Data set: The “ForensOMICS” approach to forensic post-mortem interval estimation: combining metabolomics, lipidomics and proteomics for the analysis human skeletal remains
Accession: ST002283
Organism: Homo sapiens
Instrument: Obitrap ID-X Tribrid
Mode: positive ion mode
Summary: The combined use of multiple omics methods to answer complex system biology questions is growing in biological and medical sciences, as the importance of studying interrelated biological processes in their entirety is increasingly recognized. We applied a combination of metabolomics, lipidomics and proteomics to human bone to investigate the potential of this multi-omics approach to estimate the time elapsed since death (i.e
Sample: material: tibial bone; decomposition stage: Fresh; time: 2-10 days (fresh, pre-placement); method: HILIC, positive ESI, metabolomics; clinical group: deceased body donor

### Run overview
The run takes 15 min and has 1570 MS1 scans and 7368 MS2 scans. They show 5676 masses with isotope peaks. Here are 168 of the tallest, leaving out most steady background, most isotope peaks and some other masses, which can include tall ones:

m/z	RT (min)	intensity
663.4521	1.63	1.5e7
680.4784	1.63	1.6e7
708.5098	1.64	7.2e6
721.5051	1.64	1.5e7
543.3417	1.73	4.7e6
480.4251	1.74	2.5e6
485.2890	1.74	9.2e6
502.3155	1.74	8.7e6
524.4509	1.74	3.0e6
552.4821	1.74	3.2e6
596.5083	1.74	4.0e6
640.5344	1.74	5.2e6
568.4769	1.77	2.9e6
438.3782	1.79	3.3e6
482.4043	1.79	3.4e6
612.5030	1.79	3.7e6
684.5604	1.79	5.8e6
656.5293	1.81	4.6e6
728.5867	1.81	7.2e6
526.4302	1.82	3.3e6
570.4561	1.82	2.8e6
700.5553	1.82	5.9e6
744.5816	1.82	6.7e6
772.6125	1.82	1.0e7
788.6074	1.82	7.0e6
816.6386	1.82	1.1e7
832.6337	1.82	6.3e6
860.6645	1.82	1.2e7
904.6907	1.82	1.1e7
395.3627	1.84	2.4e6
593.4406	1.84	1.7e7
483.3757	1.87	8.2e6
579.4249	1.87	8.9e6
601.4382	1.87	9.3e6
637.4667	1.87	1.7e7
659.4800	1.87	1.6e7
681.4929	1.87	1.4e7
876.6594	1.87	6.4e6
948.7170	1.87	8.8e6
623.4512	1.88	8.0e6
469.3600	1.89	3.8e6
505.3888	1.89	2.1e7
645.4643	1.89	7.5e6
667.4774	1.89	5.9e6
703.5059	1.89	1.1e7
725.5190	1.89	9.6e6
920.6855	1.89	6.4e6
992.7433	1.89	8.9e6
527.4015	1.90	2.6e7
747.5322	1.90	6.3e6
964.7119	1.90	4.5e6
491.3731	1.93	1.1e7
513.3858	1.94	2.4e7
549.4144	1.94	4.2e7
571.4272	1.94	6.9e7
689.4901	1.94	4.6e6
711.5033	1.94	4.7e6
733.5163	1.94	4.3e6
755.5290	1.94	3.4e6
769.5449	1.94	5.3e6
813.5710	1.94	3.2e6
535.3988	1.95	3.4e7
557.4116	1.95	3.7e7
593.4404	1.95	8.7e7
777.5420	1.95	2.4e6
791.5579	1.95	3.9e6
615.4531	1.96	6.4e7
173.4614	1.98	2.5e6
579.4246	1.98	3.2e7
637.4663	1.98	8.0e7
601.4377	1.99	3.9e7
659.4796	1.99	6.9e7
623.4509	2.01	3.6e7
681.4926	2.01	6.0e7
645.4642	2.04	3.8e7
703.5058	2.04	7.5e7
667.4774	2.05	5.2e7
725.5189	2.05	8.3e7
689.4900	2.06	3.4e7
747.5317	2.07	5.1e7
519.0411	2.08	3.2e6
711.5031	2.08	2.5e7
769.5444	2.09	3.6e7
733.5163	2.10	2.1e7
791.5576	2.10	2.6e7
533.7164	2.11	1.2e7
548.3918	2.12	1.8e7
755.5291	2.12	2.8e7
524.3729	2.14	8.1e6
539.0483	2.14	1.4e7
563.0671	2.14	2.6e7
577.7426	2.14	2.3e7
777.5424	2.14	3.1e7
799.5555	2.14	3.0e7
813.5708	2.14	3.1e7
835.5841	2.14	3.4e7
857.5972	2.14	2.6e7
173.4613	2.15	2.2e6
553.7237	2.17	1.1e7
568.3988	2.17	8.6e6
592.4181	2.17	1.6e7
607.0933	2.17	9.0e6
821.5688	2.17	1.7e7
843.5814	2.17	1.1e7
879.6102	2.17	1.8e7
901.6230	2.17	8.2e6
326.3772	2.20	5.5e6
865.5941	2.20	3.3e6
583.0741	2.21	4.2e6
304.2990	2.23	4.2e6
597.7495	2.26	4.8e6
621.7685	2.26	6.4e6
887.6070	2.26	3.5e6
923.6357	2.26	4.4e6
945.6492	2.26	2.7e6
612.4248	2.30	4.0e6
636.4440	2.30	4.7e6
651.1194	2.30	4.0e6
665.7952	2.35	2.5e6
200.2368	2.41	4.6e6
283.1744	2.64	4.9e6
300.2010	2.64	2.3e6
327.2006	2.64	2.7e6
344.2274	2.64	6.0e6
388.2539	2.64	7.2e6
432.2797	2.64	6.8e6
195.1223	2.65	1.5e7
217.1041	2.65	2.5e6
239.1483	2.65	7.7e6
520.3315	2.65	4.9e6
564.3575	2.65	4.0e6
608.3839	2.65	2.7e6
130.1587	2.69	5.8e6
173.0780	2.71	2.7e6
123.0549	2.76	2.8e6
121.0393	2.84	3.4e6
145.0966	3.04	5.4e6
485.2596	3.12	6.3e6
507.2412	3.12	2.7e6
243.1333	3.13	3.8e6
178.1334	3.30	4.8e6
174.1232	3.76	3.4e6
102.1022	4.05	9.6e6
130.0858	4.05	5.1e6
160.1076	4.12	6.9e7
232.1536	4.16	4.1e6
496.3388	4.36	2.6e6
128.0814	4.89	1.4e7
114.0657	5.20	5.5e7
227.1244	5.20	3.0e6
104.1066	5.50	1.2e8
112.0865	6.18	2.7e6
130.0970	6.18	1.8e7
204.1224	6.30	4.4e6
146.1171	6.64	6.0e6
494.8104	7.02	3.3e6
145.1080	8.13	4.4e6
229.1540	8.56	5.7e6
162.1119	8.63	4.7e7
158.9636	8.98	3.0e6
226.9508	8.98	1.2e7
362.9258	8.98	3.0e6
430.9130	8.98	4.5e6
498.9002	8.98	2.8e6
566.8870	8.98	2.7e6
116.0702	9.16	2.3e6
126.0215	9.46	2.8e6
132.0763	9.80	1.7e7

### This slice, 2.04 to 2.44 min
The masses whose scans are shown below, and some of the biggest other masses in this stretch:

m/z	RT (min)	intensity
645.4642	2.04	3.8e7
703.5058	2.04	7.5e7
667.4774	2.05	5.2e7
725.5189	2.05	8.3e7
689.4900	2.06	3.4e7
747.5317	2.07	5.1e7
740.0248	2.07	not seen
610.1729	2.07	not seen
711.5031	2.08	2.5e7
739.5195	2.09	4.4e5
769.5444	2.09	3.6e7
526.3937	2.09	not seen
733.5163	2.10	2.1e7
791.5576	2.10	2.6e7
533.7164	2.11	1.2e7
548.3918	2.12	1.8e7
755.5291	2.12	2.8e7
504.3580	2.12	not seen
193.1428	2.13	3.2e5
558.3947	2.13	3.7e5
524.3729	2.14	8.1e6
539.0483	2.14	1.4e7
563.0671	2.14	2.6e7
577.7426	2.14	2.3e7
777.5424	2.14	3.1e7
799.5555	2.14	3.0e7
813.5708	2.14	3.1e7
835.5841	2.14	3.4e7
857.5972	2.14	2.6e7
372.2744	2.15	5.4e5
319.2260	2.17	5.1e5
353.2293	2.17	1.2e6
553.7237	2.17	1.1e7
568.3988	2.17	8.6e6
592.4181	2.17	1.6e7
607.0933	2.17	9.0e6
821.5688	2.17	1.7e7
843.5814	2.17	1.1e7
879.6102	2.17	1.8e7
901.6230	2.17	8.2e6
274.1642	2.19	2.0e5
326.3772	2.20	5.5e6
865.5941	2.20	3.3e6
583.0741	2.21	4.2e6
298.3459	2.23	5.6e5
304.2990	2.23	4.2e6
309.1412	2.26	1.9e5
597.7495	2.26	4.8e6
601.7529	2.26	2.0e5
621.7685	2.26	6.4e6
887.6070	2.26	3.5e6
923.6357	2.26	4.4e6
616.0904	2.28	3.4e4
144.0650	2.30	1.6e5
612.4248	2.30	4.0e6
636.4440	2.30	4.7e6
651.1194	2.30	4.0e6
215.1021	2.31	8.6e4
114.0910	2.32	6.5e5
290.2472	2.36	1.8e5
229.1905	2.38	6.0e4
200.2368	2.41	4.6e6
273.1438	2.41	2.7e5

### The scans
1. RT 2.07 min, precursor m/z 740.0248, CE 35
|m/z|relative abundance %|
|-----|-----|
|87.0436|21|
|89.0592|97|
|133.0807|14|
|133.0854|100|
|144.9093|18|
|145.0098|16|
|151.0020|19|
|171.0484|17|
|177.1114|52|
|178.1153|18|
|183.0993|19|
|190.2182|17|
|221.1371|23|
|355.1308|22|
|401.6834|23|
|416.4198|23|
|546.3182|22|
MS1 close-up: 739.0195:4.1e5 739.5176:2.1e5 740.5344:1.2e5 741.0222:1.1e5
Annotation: No confident match or formula.

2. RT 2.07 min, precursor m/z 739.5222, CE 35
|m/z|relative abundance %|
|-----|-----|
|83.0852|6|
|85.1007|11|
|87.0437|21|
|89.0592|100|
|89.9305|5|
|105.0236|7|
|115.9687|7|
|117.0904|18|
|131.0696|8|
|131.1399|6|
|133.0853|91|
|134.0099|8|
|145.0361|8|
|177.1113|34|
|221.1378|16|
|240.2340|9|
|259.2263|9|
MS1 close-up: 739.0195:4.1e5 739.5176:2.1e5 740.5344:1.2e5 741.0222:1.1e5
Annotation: No annotation. The spectrum may be mixed.

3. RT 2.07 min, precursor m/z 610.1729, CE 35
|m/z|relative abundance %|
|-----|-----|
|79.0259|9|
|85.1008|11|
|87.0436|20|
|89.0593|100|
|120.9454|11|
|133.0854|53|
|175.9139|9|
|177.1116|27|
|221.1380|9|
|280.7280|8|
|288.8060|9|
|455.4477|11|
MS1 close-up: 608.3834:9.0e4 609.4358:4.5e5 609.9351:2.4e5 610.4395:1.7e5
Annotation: Tentative formulas, best first: C20H37NO18P+, score 0.68; C27H32NO15+, score 0.10. If right, neutral C20H36NO18P, [M+H]+. Under C20H37NO18P+: fragments: 221.1380 C10H21O5+, 177.1116 C8H17O4+, 133.0854 C6H13O3+, 89.0593 C4H9O2+, 87.0436 C4H7O2+, 85.1008 C6H13+.

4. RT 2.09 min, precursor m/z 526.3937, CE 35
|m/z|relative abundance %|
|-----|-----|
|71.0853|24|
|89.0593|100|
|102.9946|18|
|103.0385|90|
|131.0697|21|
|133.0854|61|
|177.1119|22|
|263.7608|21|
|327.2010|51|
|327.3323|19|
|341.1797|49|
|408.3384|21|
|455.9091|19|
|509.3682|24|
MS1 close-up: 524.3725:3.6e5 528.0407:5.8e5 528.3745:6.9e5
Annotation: Likely formula C26H52O9 ([M+NH4]+, ion C26H56NO9+).
Peaks:
  71.0853 C5H11+
  89.0593 C4H9O2+
  103.0385 C4H7O3+
  131.0697 C6H11O3+
  133.0854 C6H13O3+
  177.1119 C8H17O4+
  341.1797 C14H29O9+

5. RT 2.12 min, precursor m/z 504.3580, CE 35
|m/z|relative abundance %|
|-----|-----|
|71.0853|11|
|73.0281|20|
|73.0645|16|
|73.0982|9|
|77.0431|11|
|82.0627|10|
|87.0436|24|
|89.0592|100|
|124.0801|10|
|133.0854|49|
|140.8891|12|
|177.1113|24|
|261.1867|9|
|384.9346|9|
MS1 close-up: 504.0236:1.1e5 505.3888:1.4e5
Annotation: No annotation.

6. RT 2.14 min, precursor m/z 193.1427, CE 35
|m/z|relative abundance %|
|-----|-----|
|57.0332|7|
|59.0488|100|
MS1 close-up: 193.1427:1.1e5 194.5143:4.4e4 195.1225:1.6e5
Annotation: Likely formula C9H20O4 ([M+H]+, ion C9H21O4+). Class: Organooxygen compounds.
Chance of each structure for C9H20O4 [M+H]+:
  2-[2-(2-hydroxypropoxy)propoxy]propan-1-ol, CC(O)COC(C)COC(C)CO: 21%
  3-[3-(3-hydroxypropoxy)propoxy]propan-1-ol, OCCCOCCCOCCCO: 13%
  1-[2-(2-hydroxypropoxy)propoxy]propan-2-ol, CC(O)COCC(C)OCC(C)O: 5%
  other: 61%
Peaks:
  57.0332 C3H5O+
  59.0488 C3H7O+

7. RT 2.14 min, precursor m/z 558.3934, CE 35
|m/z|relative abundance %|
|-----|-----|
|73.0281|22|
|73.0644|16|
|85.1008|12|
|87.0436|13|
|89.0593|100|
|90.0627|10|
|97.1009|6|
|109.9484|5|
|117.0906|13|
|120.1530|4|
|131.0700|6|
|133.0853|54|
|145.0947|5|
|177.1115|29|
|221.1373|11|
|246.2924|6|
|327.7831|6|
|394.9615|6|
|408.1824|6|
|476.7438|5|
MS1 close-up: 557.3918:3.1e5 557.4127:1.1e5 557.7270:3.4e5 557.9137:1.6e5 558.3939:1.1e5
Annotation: No annotation. The spectrum may be mixed.

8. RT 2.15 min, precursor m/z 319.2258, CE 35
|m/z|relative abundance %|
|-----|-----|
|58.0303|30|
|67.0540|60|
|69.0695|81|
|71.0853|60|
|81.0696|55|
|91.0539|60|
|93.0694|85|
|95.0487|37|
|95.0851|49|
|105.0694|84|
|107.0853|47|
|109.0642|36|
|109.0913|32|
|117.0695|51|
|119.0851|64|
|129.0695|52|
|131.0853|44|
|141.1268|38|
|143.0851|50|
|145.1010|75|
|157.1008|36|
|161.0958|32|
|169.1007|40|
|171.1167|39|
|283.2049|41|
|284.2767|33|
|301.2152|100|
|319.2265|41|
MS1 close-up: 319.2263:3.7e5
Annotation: The ion is C20H31O3+.
Peaks:
  67.0540 C5H7+
  69.0695 C5H9+
  71.0853 C5H11+
  81.0696 C6H9+
  91.0539 C7H7+
  93.0694 C7H9+
  95.0487 C6H7O+
  95.0851 C7H11+
  105.0694 C8H9+
  107.0853 C8H11+
  109.0642 C7H9O+
  117.0695 C9H9+
  119.0851 C9H11+
  129.0695 C10H9+
  131.0853 C10H11+
  141.1268 C9H17O+
  143.0851 C11H11+
  145.1010 C11H13+
  157.1008 C12H13+
  161.0958 C11H13O+
  169.1007 C13H13+
  171.1167 C13H15+
  283.2049 C20H27O+ (loss of 2 H2O)
  301.2152 C20H29O2+ (loss of H2O)
  319.2265 C20H31O3+ (precursor)

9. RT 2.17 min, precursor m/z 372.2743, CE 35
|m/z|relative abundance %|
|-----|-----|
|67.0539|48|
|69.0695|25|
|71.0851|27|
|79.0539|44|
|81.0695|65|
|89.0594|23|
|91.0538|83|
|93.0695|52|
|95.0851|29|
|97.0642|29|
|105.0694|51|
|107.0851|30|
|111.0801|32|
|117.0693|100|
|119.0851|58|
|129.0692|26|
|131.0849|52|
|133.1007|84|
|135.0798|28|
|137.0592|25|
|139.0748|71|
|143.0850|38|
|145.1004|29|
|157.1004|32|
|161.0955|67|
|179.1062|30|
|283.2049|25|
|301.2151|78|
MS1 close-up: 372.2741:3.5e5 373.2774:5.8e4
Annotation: Likely formula C20H34O5 ([M+NH4]+, ion C20H38NO5+). Class: Fatty Acyls.
Chance of each structure for C20H34O5 [M+NH4]+:
  13,14-dihydro-15-keto-PGF2alpha (LMFA03010027), CCCCCC(=O)CCC1C(O)CC(O)C1CC=CCCCC(=O)O: 35%
  other: 65%
Peaks:
  67.0539 C5H7+
  69.0695 C5H9+
  71.0851 C5H11+
  79.0539 C6H7+
  81.0695 C6H9+
  91.0538 C7H7+
  93.0695 C7H9+
  95.0851 C7H11+
  97.0642 C6H9O+
  105.0694 C8H9+
  107.0851 C8H11+
  111.0801 C7H11O+
  117.0693 C9H9+
  119.0851 C9H11+
  129.0692 C10H9+
  131.0849 C10H11+
  133.1007 C10H13+
  135.0798 C9H11O+
  137.0592 C8H9O2+
  139.0748 C8H11O2+
  143.0850 C11H11+
  145.1004 C11H13+
  157.1004 C12H13+
  161.0955 C11H13O+
  179.1062 C11H15O2+
  283.2049 C20H27O+
  301.2151 C20H29O2+

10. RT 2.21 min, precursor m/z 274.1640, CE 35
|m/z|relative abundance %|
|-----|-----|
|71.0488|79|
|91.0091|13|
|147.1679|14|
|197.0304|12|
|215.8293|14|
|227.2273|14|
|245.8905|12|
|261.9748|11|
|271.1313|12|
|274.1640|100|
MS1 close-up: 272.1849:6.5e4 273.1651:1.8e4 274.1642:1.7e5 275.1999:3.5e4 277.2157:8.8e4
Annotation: The ion is C13H24NO5+. This scan alone may not settle the call.

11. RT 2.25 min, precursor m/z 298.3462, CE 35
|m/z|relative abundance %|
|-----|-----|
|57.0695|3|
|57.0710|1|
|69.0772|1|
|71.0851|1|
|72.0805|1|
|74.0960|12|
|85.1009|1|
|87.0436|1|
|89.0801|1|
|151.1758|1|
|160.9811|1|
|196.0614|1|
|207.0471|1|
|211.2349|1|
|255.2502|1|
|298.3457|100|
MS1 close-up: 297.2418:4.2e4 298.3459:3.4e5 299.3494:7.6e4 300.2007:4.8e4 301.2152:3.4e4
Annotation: The ion is C20H44N+. Class: Organonitrogen compounds. This scan alone may not settle the call.
Peaks:
  57.0695 C4H9+
  71.0851 C5H11+
  72.0805 C4H10N+
  74.0960 C4H12N+
  85.1009 C6H13+
  298.3457 C20H44N+ (precursor)

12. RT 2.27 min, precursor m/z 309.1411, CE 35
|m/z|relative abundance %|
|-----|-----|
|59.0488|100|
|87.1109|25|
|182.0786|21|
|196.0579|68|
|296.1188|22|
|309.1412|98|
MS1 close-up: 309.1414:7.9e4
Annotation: Likely formula C13H22N2O5 ([M+Na]+, ion C13H22N2NaO5+). Class: Carboxylic acids and derivatives. Another ion of the same compound would help confirm this.
Peaks:
  59.0488 C3H7O+
  182.0786 C7H13NNaO3+
  196.0579 C7H11NNaO4+
  309.1412 C13H22N2NaO5+ (precursor)

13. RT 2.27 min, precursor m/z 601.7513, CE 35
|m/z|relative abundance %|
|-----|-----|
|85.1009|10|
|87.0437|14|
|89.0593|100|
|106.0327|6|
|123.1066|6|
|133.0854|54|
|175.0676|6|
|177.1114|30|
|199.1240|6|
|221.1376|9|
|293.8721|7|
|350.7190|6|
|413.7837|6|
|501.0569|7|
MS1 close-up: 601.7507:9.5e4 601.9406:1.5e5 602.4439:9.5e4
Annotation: Not annotated. The spectrum may be mixed.

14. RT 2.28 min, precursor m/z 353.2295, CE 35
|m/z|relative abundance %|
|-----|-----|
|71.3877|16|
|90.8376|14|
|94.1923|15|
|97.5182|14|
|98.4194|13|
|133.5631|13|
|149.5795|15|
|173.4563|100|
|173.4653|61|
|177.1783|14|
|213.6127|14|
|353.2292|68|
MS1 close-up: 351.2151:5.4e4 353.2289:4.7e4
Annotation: Ion formula probably C18H34NaO5+. This scan alone may not settle the call. Much of the strong signal is not assigned to this ion.

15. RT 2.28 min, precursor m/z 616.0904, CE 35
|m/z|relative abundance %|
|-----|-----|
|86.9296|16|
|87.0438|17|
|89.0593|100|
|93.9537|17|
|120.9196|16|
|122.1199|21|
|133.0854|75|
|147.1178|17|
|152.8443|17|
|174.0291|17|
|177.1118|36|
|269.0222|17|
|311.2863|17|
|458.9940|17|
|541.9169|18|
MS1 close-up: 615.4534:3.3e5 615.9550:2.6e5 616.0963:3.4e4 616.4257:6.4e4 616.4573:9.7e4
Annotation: Not annotated. The spectrum may be mixed.

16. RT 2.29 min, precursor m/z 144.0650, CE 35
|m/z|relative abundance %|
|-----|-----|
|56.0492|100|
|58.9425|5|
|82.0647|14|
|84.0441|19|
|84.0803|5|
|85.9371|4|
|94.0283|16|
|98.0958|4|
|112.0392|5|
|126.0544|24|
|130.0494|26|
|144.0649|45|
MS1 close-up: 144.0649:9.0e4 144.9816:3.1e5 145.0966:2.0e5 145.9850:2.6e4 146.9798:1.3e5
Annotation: The ion is C6H10NO3+.
Peaks:
  56.0492 C3H6N+ (loss of C3H4O3)
  82.0647 C5H8N+ (loss of CH2O3)
  84.0441 C4H6NO+ (loss of C2H4O2)
  94.0283 C5H4NO+
  112.0392 C5H6NO2+ (loss of CH4O)
  126.0544 C6H8NO2+ (loss of H2O)
  130.0494 C5H8NO3+ (loss of CH2)
  144.0649 C6H10NO3+ (precursor)

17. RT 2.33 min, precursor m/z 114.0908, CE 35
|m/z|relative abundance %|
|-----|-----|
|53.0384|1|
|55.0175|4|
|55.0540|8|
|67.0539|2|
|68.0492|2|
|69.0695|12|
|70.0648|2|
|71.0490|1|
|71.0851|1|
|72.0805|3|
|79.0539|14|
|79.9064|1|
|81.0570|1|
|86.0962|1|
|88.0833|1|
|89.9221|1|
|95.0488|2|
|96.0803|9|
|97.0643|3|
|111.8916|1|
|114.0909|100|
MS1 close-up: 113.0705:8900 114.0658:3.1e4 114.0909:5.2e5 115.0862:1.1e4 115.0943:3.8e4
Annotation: The ion is C6H12NO+.
Peaks:
  53.0384 C4H5+ (loss of C2H7NO)
  55.0175 C3H3O+ (loss of C3H9N)
  55.0540 C4H7+ (loss of C2H5NO)
  67.0539 C5H7+ (loss of CH5NO)
  68.0492 C4H6N+ (loss of C2H6O)
  69.0695 C5H9+ (loss of CH3NO)
  70.0648 C4H8N+ (loss of C2H4O)
  71.0490 C4H7O+ (loss of C2H5N)
  71.0851 C5H11+ (loss of HNCO)
  72.0805 C4H10N+ (loss of C2H2O)
  79.0539 C6H7+ (loss of H2O + NH3)
  86.0962 C5H12N+ (loss of CO)
  96.0803 C6H10N+ (loss of H2O)
  97.0643 C6H9O+ (loss of NH3)
  114.0909 C6H12NO+ (precursor)

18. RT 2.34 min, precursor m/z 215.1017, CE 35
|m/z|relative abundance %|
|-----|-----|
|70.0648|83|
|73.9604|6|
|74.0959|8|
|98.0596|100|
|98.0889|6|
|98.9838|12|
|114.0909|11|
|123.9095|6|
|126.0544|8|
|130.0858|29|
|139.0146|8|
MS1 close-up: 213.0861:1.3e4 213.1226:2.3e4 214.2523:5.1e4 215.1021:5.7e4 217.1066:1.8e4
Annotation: Likely formula C9H14N2O4 ([M+H]+, ion C9H15N2O4+). Class: Carboxylic acids and derivatives.
Chance of each structure for C9H14N2O4 [M+H]+:
  CC(NC(=O)C1CCCN1C=O)C(=O)O (in silico): 19%
  other: 81%
Peaks:
  70.0648 C4H8N+
  74.0959 C4H12N+
  98.0596 C5H8NO+
  114.0909 C6H12NO+
  126.0544 C6H8NO2+ (loss of C3H7NO2)
  130.0858 C6H12NO2+ (loss of C3H3NO2)

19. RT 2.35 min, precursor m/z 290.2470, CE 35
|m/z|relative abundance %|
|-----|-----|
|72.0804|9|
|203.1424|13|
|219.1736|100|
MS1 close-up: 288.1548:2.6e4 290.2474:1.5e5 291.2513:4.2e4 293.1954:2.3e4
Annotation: The ion is C19H32NO+. Class: Benzene and substituted derivatives.
Peaks:
  72.0804 C4H10N+
  203.1424 C14H19O+ (loss of C5H13N)
  219.1736 C15H23O+ (loss of C4H9N)

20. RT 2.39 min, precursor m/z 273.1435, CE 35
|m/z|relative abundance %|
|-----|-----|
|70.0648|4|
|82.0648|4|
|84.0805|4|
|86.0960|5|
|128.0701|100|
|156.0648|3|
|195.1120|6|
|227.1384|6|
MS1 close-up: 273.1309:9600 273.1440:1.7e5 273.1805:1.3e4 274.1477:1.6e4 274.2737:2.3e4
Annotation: Likely formula C12H20N2O5 ([M+H]+, ion C12H21N2O5+). Class: Carboxylic acids and derivatives.
Chance of each structure for C12H20N2O5 [M+H]+:
  COC(=O)N1CCCC1C(=O)NC(C(=O)O)C(C)C (in silico): 22%
  other: 78%
Peaks:
  70.0648 C4H8N+
  84.0805 C5H10N+
  86.0960 C5H12N+
  128.0701 C6H10NO2+
  195.1120 C10H15N2O2+ (loss of C2H6O3)
  227.1384 C11H19N2O3+ (loss of CH2O2)

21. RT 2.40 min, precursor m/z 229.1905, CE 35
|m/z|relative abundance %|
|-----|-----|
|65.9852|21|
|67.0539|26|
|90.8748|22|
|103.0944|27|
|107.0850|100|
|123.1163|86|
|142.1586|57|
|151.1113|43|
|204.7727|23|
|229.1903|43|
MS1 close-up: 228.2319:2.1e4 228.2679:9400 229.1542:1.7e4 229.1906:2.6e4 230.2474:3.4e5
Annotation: Ion formula probably C12H25N2O2+.
Peaks:
  67.0539 C5H7+
  107.0850 C8H11+
  123.1163 C9H15+
  142.1586 C9H20N+ (loss of C3H5NO2)
  151.1113 C10H15O+
  229.1903 C12H25N2O2+ (precursor)

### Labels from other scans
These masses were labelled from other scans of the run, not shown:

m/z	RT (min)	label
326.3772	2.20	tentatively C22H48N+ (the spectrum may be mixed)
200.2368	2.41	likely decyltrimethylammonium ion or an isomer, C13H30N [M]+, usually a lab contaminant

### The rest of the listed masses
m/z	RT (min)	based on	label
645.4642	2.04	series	likely an ethoxylated polymer, one of a series 44.026 Da apart in neutral mass
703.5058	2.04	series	likely an ethoxylated polymer, one of a series 44.026 Da apart in neutral mass
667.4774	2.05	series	likely an ethoxylated polymer, one of a series 44.026 Da apart in neutral mass
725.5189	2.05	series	likely an ethoxylated polymer, one of a series 44.026 Da apart in neutral mass
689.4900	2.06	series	likely an ethoxylated polymer, one of a series 44.026 Da apart in neutral mass
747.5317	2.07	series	likely an ethoxylated polymer, one of a series 44.026 Da apart in neutral mass
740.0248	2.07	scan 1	unlabelled
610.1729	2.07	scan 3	unlabelled
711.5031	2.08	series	likely an ethoxylated polymer, one of a series 44.026 Da apart in neutral mass
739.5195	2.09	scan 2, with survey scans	probably an isotope peak of 739.0198
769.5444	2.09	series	likely an ethoxylated polymer, one of a series 44.026 Da apart in neutral mass
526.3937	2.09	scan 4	probably C26H52O9 [M+NH4]+ (not in the survey scan, so doubtful)
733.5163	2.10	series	likely an ethoxylated polymer, one of a series 44.026 Da apart in neutral mass
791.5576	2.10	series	likely an ethoxylated polymer, one of a series 44.026 Da apart in neutral mass
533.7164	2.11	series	likely an ethoxylated polymer, one of a series 44.026 Da apart in neutral mass
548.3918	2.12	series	likely an ethoxylated polymer, one of a series 44.026 Da apart in neutral mass
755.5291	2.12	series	likely an ethoxylated polymer, one of a series 44.026 Da apart in neutral mass
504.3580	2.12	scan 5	unlabelled
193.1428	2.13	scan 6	probably C9H20O4 [M+H]+
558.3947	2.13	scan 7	unlabelled
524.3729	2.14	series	likely an ethoxylated polymer, one of a series 44.026 Da apart in neutral mass
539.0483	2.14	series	likely an ethoxylated polymer, one of a series 44.026 Da apart in neutral mass
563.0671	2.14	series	likely an ethoxylated polymer, one of a series 44.026 Da apart in neutral mass
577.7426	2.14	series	likely an ethoxylated polymer, one of a series 44.026 Da apart in neutral mass
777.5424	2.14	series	likely an ethoxylated polymer, one of a series 44.026 Da apart in neutral mass
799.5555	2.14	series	likely an ethoxylated polymer, one of a series 44.026 Da apart in neutral mass
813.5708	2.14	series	likely an ethoxylated polymer, one of a series 44.026 Da apart in neutral mass
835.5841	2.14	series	likely an ethoxylated polymer, one of a series 44.026 Da apart in neutral mass
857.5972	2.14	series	likely an ethoxylated polymer, one of a series 44.026 Da apart in neutral mass
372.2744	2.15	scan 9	probably C20H34O5 [M+NH4]+
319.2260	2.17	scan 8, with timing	probably [M+H-2H2O]+ of the molecule that gives 372.2744 (C20H34O5)
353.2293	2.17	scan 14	tentatively C18H34NaO5+ (the spectrum may be mixed)
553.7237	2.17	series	likely an ethoxylated polymer, one of a series 44.026 Da apart in neutral mass
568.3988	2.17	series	likely an ethoxylated polymer, one of a series 44.026 Da apart in neutral mass
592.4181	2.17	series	likely an ethoxylated polymer, one of a series 44.026 Da apart in neutral mass
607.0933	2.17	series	likely an ethoxylated polymer, one of a series 44.026 Da apart in neutral mass
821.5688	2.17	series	likely an ethoxylated polymer, one of a series 44.026 Da apart in neutral mass
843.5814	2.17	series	likely an ethoxylated polymer, one of a series 44.026 Da apart in neutral mass
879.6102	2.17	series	likely an ethoxylated polymer, one of a series 44.026 Da apart in neutral mass
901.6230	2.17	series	likely an ethoxylated polymer, one of a series 44.026 Da apart in neutral mass
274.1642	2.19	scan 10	probably C13H24NO5+
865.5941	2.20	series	likely an ethoxylated polymer, one of a series 44.026 Da apart in neutral mass
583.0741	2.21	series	likely an ethoxylated polymer, one of a series 44.026 Da apart in neutral mass
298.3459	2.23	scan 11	probably C20H44N+
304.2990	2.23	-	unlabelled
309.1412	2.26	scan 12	probably C13H22N2O5 [M+Na]+
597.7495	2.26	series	likely an ethoxylated polymer, one of a series 44.026 Da apart in neutral mass
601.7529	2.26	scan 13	unlabelled
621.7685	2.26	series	likely an ethoxylated polymer, one of a series 44.026 Da apart in neutral mass
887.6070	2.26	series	likely an ethoxylated polymer, one of a series 44.026 Da apart in neutral mass
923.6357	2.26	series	likely an ethoxylated polymer, one of a series 44.026 Da apart in neutral mass
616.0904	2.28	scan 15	unlabelled
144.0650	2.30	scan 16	C6H10NO3+
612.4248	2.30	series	likely an ethoxylated polymer, one of a series 44.026 Da apart in neutral mass
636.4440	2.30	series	likely an ethoxylated polymer, one of a series 44.026 Da apart in neutral mass
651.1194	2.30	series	likely an ethoxylated polymer, one of a series 44.026 Da apart in neutral mass
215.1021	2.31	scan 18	probably C9H14N2O4 [M+H]+
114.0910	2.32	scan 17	C6H12NO+
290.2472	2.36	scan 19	C19H32NO+
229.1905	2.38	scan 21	tentatively C12H25N2O2+
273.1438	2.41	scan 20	probably C12H20N2O5 [M+H]+

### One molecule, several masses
- At 2.15 min, 2 masses probably come from one molecule, C20H34O5: 372.2744 [M+NH4]+ and 319.2260 [M+H-2H2O]+.